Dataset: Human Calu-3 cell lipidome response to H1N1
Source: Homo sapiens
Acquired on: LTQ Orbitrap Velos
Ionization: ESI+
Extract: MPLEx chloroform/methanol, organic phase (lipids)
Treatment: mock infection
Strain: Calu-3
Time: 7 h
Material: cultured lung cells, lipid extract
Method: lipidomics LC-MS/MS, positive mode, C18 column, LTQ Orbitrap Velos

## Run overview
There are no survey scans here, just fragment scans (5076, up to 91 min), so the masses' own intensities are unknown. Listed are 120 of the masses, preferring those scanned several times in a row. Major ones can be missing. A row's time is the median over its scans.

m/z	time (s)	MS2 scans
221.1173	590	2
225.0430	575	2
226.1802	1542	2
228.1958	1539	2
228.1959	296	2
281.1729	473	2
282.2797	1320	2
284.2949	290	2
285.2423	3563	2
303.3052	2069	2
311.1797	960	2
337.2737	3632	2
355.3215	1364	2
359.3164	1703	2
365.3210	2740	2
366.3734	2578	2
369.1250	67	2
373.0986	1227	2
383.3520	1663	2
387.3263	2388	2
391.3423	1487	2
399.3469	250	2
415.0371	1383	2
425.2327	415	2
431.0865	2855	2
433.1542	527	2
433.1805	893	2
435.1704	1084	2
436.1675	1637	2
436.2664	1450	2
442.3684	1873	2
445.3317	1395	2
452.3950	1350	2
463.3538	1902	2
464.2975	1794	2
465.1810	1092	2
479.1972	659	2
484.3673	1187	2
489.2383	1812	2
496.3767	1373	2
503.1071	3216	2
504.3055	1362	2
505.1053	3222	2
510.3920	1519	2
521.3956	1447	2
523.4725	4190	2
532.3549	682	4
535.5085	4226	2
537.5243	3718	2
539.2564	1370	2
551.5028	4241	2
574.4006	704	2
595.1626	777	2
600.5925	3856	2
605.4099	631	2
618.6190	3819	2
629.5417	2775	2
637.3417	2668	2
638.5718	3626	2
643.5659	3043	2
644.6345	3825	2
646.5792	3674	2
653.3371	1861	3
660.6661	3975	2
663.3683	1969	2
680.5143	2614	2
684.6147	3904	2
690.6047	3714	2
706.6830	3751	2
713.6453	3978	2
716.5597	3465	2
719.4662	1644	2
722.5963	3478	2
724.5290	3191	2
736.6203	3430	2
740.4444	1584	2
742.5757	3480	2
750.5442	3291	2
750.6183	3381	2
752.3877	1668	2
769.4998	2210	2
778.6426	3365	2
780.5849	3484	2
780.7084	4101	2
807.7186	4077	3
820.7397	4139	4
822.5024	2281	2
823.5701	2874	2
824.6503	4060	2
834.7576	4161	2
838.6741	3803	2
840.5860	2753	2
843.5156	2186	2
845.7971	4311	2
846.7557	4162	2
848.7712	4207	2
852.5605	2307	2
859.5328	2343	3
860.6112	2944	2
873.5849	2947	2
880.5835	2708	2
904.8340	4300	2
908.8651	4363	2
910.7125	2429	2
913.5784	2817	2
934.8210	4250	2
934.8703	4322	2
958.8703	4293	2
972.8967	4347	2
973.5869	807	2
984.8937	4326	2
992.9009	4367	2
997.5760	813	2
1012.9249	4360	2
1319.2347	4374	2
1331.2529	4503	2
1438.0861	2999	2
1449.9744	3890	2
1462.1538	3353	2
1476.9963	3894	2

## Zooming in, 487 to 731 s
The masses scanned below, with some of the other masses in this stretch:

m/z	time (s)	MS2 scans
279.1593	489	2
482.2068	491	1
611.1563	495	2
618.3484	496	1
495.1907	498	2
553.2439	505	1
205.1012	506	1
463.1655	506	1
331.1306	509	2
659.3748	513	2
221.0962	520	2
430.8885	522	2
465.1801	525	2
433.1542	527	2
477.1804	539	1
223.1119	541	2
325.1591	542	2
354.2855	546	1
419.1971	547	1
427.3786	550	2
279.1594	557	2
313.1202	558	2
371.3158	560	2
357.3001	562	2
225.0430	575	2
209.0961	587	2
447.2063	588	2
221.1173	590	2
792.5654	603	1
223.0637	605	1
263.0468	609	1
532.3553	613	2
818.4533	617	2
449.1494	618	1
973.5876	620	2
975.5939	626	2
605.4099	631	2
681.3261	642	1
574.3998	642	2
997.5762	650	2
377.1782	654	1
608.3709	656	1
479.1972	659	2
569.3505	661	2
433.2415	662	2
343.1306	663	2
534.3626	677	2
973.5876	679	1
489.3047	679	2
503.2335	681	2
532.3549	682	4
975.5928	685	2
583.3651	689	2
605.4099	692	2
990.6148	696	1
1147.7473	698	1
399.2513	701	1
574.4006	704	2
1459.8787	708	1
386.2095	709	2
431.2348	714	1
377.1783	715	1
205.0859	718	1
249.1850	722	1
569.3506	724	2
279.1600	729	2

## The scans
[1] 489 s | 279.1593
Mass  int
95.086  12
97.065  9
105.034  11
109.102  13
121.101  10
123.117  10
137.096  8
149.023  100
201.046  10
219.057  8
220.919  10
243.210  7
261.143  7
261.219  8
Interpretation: [M+H]+ of C16H22O4; a weak lead is Dibutyl phthalate, CCCCOC(=O)c1ccccc1C(=O)OCCCC or something close to it.
Candidates for C16H22O4 [M+H]+, with the chance of each:
- 9% Dibutyl phthalate, CCCCOC(=O)c1ccccc1C(=O)OCCCC
- 4% Octyl hydrogen phthalate, CCCCCCCCOC(=O)c1ccccc1C(=O)O
- 3% Diisobutyl phthalate, CC(C)COC(=O)c1ccccc1C(=O)OCC(C)C
- 84% something else
Peak formulas, by exact mass:
- 95.086 C7H11+
- 97.065 C6H9O+
- 105.034 C7H5O+
- 109.102 C8H13+
- 121.101 C9H13+
- 123.117 C9H15+
- 137.096 C9H13O+
- 149.023 C8H5O3+

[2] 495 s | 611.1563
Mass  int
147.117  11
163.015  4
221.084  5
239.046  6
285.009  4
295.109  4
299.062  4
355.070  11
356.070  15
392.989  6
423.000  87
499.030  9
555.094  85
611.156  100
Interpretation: Mass differences fit C4H8 to 555.094. By mass alone: 147.117 C11H15+. No confident formula. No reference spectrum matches.

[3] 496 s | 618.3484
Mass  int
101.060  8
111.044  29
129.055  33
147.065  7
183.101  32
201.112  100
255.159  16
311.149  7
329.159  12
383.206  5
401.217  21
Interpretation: Likely (AA-BD)3 cyclic, O=C1CCCCC(=O)OCCCCOC(=O)CCCCC(=O)OCCCCOC(=O)CCCCC(=O)OCCCCO1 (C30H48O12, [M+NH4]+).
Candidates for C30H48O12 [M+NH4]+, with the chance of each:
- 82% (AA-BD)3 cyclic, O=C1CCCCC(=O)OCCCCOC(=O)CCCCC(=O)OCCCCOC(=O)CCCCC(=O)OCCCCO1
- 18% something else
Peak formulas, by exact mass:
- 101.060 C5H9O2+
- 111.044 C6H7O2+
- 129.055 C6H9O3+
- 147.065 C6H11O4+
- 183.101 C10H15O3+
- 201.112 C10H17O4+
- 255.159 C14H23O4+
- 311.149 C16H23O6+
- 329.159 C16H25O7+
- 383.206 C20H31O7+
- 401.217 C20H33O8+

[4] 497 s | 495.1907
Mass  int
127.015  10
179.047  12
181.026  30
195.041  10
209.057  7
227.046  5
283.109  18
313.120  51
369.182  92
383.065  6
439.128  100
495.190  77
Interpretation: Mass differences fit C4H8 to 439.128. Ranked ion formulas (unconfirmed): C21H37O9P2+, score 0.69. Top candidate: [M+H]+ of C21H36O9P2. Assuming C21H37O9P2+: assigned ions: 439.128 C17H29O9P2+, 383.065 C13H21O9P2+, 369.182 C19H30O5P+, 313.120 C15H22O5P+, 283.109 C14H20O4P+, 227.046 C10H12O4P+, 209.057 C7H14O5P+, 195.041 C6H12O5P+, 181.026 C5H10O5P+, 179.047 C6H12O4P+, 127.015 C2H8O4P+. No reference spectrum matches.

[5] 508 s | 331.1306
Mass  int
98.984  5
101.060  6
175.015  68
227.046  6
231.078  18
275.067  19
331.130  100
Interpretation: Best ion formula, uncertain: C15H24O6P+.
Candidates for C15H23O6P [M+H]+, with the chance of each:
- 15% CCCCOP(=O)(OCC1(CO)COC1)Oc1ccccc1 (in silico)
- 85% something else
Peak formulas, by exact mass:
- 98.984 H4O4P+
- 101.060 C5H9O2+
- 175.015 C6H8O4P+
- 227.046 C10H12O4P+
- 231.078 C10H16O4P+
- 275.067 C11H16O6P+ (C4H8 lost)
- 331.130 C15H24O6P+ precursor

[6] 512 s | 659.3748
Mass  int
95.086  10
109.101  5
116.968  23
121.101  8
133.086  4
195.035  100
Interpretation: By mass alone: 121.101 C9H13+, 95.086 C7H11+. No confident formula. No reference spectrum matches.

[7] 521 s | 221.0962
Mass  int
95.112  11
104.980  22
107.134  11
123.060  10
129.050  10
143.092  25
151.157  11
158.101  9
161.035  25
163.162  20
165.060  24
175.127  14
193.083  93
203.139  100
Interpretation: Composition C16H13O+; not identified further. A better scan would help confirm this. Much of the strong signal is not assigned to this ion.

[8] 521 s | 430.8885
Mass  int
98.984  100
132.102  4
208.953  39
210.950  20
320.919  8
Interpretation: Reads as inorganic or metal-containing ion.

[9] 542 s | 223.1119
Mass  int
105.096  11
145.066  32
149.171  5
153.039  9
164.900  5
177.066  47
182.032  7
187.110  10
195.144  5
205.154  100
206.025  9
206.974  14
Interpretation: Composition C16H15O+; not identified further. A better scan would help confirm this. Much of the strong signal is not assigned to this ion.

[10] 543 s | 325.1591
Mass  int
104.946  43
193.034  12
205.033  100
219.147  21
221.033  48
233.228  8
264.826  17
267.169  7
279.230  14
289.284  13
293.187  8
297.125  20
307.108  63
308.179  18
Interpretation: Composition C24H21O+; not identified further. A better scan would help confirm this. Much of the strong signal is not assigned to this ion.

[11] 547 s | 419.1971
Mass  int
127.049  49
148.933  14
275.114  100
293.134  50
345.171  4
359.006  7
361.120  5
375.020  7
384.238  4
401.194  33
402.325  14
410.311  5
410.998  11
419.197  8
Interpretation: Best ion formula, uncertain: C25H27N2O4+.

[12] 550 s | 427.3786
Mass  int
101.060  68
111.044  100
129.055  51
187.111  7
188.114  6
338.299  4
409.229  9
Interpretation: Ion C26H51O4+, likely [M+H]+ of C26H50O4; structure open. Likely class: Fatty Acyls.
Candidates for C26H50O4 [M+H]+, with the chance of each:
- 21% bis(8-methylnonyl) hexanedioate, CC(C)CCCCCCCOC(=O)CCCCC(=O)OCCCCCCCC(C)C
- 8% didecyl hexanedioate, CCCCCCCCCCOC(=O)CCCCC(=O)OCCCCCCCCCC
- 3% bis(5-methyl-2-propan-2-ylhexyl) hexanedioate, CC(C)CCC(COC(=O)CCCCC(=O)OCC(CCC(C)C)C(C)C)C(C)C
- 68% something else
Peak formulas, by exact mass:
- 101.060 C5H9O2+
- 111.044 C6H7O2+
- 129.055 C6H9O3+

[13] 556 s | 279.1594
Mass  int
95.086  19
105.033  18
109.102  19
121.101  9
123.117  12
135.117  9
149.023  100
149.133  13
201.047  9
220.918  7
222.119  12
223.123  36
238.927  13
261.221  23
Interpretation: Ion C16H23O4+, likely [M+H]+ of C16H22O4; structure open.
Candidates for C16H22O4 [M+H]+, with the chance of each:
- 7% Dibutyl phthalate, CCCCOC(=O)c1ccccc1C(=O)OCCCC
- 3% Diisobutyl phthalate, CC(C)COC(=O)c1ccccc1C(=O)OCC(C)C
- 90% something else
Peak formulas, by exact mass:
- 95.086 C7H11+
- 105.033 C7H5O+
- 109.102 C8H13+
- 121.101 C9H13+
- 123.117 C9H15+
- 135.117 C10H15+
- 149.023 C8H5O3+
- 149.133 C11H17+

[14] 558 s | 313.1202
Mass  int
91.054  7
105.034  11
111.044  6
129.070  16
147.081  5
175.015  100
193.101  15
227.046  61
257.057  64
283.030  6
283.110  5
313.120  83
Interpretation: Mass differences fit C4H8 to 257.057. Ranked ion formulas (unconfirmed): C15H22O5P+, score 0.59; C16H22ClO4+, score 0.33. Top candidate: [M+H]+ of C15H21O5P. Assuming C15H22O5P+: assigned product ions: 283.110 C14H20O4P+, 257.057 C11H14O5P+, 227.046 C10H12O4P+, 175.015 C6H8O4P+, 147.081 C10H11O+, 129.070 C10H9+, 111.044 C6H7O2+, 105.034 C7H5O+, 91.054 C7H7+. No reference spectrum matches.

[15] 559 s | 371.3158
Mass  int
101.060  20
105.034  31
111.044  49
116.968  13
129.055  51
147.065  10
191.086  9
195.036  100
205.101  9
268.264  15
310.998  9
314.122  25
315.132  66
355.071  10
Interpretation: Ion C22H43O4+, likely [M+H]+ of C22H42O4; structure open.

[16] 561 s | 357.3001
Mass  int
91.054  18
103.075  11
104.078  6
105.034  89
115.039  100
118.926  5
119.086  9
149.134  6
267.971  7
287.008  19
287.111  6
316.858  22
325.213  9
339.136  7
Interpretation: Composition C21H41O4+; not identified further. A better scan would help confirm this.
Peak formulas, by exact mass:
- 91.054 C7H7+
- 103.075 C5H11O2+
- 105.034 C7H5O+
- 115.039 C5H7O3+
- 119.086 C9H11+

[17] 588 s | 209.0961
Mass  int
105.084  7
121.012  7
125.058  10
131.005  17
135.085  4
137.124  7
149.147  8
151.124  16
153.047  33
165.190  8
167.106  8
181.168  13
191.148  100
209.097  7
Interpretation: Composition C15H13O+; not identified further. A better scan would help confirm this. Much of the strong signal is not assigned to this ion.

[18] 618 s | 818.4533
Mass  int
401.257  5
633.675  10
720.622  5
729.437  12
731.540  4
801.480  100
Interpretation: Best ion formula, uncertain: C40H68NO16+. A better scan would help confirm this. Much of the strong signal is not assigned to this ion.

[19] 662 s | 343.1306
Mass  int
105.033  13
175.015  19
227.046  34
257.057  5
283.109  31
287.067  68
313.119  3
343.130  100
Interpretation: Mass differences fit C4H8 to 287.067, C2H4O2 to 283.109. Ranked ion formulas (unconfirmed): C16H24O6P+, score 0.52; C21H20NaO3+, score 0.11. Top candidate: [M+H]+ of C16H23O6P. Assuming C16H24O6P+: assigned product ions: 313.119 C15H22O5P+, 287.067 C12H16O6P+, 283.109 C14H20O4P+, 257.057 C11H14O5P+, 227.046 C10H12O4P+, 175.015 C6H8O4P+, 105.033 C7H5O+. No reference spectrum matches.

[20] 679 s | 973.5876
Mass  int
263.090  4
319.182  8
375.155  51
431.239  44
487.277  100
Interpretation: Best ion formula, uncertain: C58H87O8P2+. A better scan would help confirm this.
Peak formulas, by exact mass:
- 431.239 C32H31O+

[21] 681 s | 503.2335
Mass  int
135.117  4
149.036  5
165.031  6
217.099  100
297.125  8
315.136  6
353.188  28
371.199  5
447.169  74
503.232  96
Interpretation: Mass differences fit C4H8 to 447.169. Ranked ion formulas (unconfirmed): C24H41O7P2+, score 0.55. Top candidate: [M+H]+ of C24H40O7P2. Assuming C24H41O7P2+: peaks explained: 447.169 C20H33O7P2+, 353.188 C19H30O4P+, 297.125 C15H22O4P+, 217.099 C10H18O3P+, 165.031 C5H10O4P+, 149.036 C5H10O3P+, 135.117 C10H15+. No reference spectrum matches.

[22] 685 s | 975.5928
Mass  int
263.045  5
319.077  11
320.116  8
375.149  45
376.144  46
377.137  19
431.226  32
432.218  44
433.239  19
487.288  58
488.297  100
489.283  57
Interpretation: Best ion formula, uncertain: C58H87O8P2+. What was isolated is the M+2 isotope of that ion.

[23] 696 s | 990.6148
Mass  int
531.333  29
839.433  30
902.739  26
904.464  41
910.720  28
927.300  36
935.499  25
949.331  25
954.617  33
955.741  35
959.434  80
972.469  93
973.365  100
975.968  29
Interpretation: Best ion formula, uncertain: C58H90NO8P2+. Another ion of the same compound would help confirm this. Much of the strong signal is not assigned to this ion.

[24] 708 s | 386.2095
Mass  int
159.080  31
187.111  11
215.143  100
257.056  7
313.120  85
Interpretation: Ranked ion formulas (unconfirmed): C19H33NO5P+, score 0.69. Top candidate: [M+H]+ of C19H32NO5P. Assuming C19H33NO5P+: assigned ions: 313.120 C15H22O5P+, 215.143 C15H19O+, 187.111 C13H15O+, 159.080 C11H11O+. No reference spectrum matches.

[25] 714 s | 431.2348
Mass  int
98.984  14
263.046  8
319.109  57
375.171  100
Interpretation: Mass differences fit C4H8 to 375.171. Ranked ion formulas (unconfirmed): C25H36O4P+, score 0.39. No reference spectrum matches.

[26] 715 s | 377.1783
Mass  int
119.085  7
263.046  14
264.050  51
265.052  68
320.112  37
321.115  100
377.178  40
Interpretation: Mass differences fit C4H8 to 321.115. By mass alone: 119.085 C9H11+. No confident formula. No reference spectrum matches.

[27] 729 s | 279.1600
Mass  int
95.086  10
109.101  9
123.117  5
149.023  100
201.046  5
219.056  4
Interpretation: Ion C16H23O4+, likely [M+H]+ of C16H22O4; structure open.
Candidates for C16H22O4 [M+H]+, with the chance of each:
- 20% Dibutyl phthalate, CCCCOC(=O)c1ccccc1C(=O)OCCCC
- 11% Diisobutyl phthalate, CC(C)COC(=O)c1ccccc1C(=O)OCC(C)C
- 6% MEHP, CCCCC(CC)COC(=O)c1ccccc1C(=O)O
- 4% Octyl hydrogen phthalate, CCCCCCCCOC(=O)c1ccccc1C(=O)O
- 59% something else
Peak formulas, by exact mass:
- 95.086 C7H11+
- 109.101 C8H13+
- 123.117 C9H15+
- 149.023 C8H5O3+

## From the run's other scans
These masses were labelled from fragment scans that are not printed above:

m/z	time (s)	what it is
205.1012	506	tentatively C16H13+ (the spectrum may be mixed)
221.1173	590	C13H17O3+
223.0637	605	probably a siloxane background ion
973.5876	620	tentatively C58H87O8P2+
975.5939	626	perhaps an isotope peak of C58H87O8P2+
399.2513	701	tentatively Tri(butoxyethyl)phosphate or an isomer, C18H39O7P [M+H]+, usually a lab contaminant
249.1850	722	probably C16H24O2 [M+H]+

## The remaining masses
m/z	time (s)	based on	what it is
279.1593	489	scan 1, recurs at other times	tentatively Dibutyl phthalate or an isomer, C16H22O4 [M+H]+, usually a lab contaminant (perhaps background, or a peak's tail)
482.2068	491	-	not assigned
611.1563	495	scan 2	not assigned
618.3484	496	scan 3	likely (AA-BD)3 cyclic, C30H48O12 [M+NH4]+, usually a lab contaminant
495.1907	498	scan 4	not assigned
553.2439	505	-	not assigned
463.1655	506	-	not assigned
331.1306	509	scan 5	tentatively C15H24O6P+
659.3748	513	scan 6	not assigned
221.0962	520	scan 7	probably C16H13O+ (the spectrum may be mixed)
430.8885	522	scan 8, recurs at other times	probably an inorganic or metal-containing ion (perhaps background, or a peak's tail)
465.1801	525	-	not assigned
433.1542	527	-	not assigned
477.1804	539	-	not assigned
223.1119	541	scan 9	probably C16H15O+ (the spectrum may be mixed)
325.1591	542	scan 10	probably C24H21O+ (the spectrum may be mixed)
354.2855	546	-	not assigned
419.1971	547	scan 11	tentatively C25H27N2O4+
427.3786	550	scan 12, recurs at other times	probably C26H50O4 [M+H]+ (perhaps background, or a peak's tail)
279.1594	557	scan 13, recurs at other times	probably C16H22O4 [M+H]+ (perhaps background, or a peak's tail)
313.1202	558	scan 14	not assigned
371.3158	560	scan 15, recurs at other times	probably C22H42O4 [M+H]+ (perhaps background, or a peak's tail)
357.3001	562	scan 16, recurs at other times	probably C21H41O4+ (perhaps background, or a peak's tail)
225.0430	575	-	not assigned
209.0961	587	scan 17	probably C15H13O+ (the spectrum may be mixed)
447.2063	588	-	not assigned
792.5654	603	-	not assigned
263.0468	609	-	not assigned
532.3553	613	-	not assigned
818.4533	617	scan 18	tentatively C40H68NO16+ (the spectrum may be mixed)
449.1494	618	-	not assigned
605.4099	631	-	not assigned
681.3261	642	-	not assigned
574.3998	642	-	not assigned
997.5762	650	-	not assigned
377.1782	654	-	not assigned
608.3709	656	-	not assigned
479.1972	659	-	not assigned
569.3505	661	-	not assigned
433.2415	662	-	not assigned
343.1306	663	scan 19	not assigned
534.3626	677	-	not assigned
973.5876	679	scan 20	tentatively C58H87O8P2+
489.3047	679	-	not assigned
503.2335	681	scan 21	not assigned
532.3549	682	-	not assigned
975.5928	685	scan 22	perhaps an isotope peak of C58H87O8P2+
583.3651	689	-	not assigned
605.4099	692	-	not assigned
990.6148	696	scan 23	tentatively C58H90NO8P2+ (the spectrum may be mixed)
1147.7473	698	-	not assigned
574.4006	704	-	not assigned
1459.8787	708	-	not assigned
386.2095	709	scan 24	not assigned
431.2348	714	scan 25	not assigned
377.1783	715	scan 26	not assigned
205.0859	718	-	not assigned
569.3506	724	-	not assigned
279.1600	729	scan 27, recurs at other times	probably C16H22O4 [M+H]+ (perhaps background, or a peak's tail)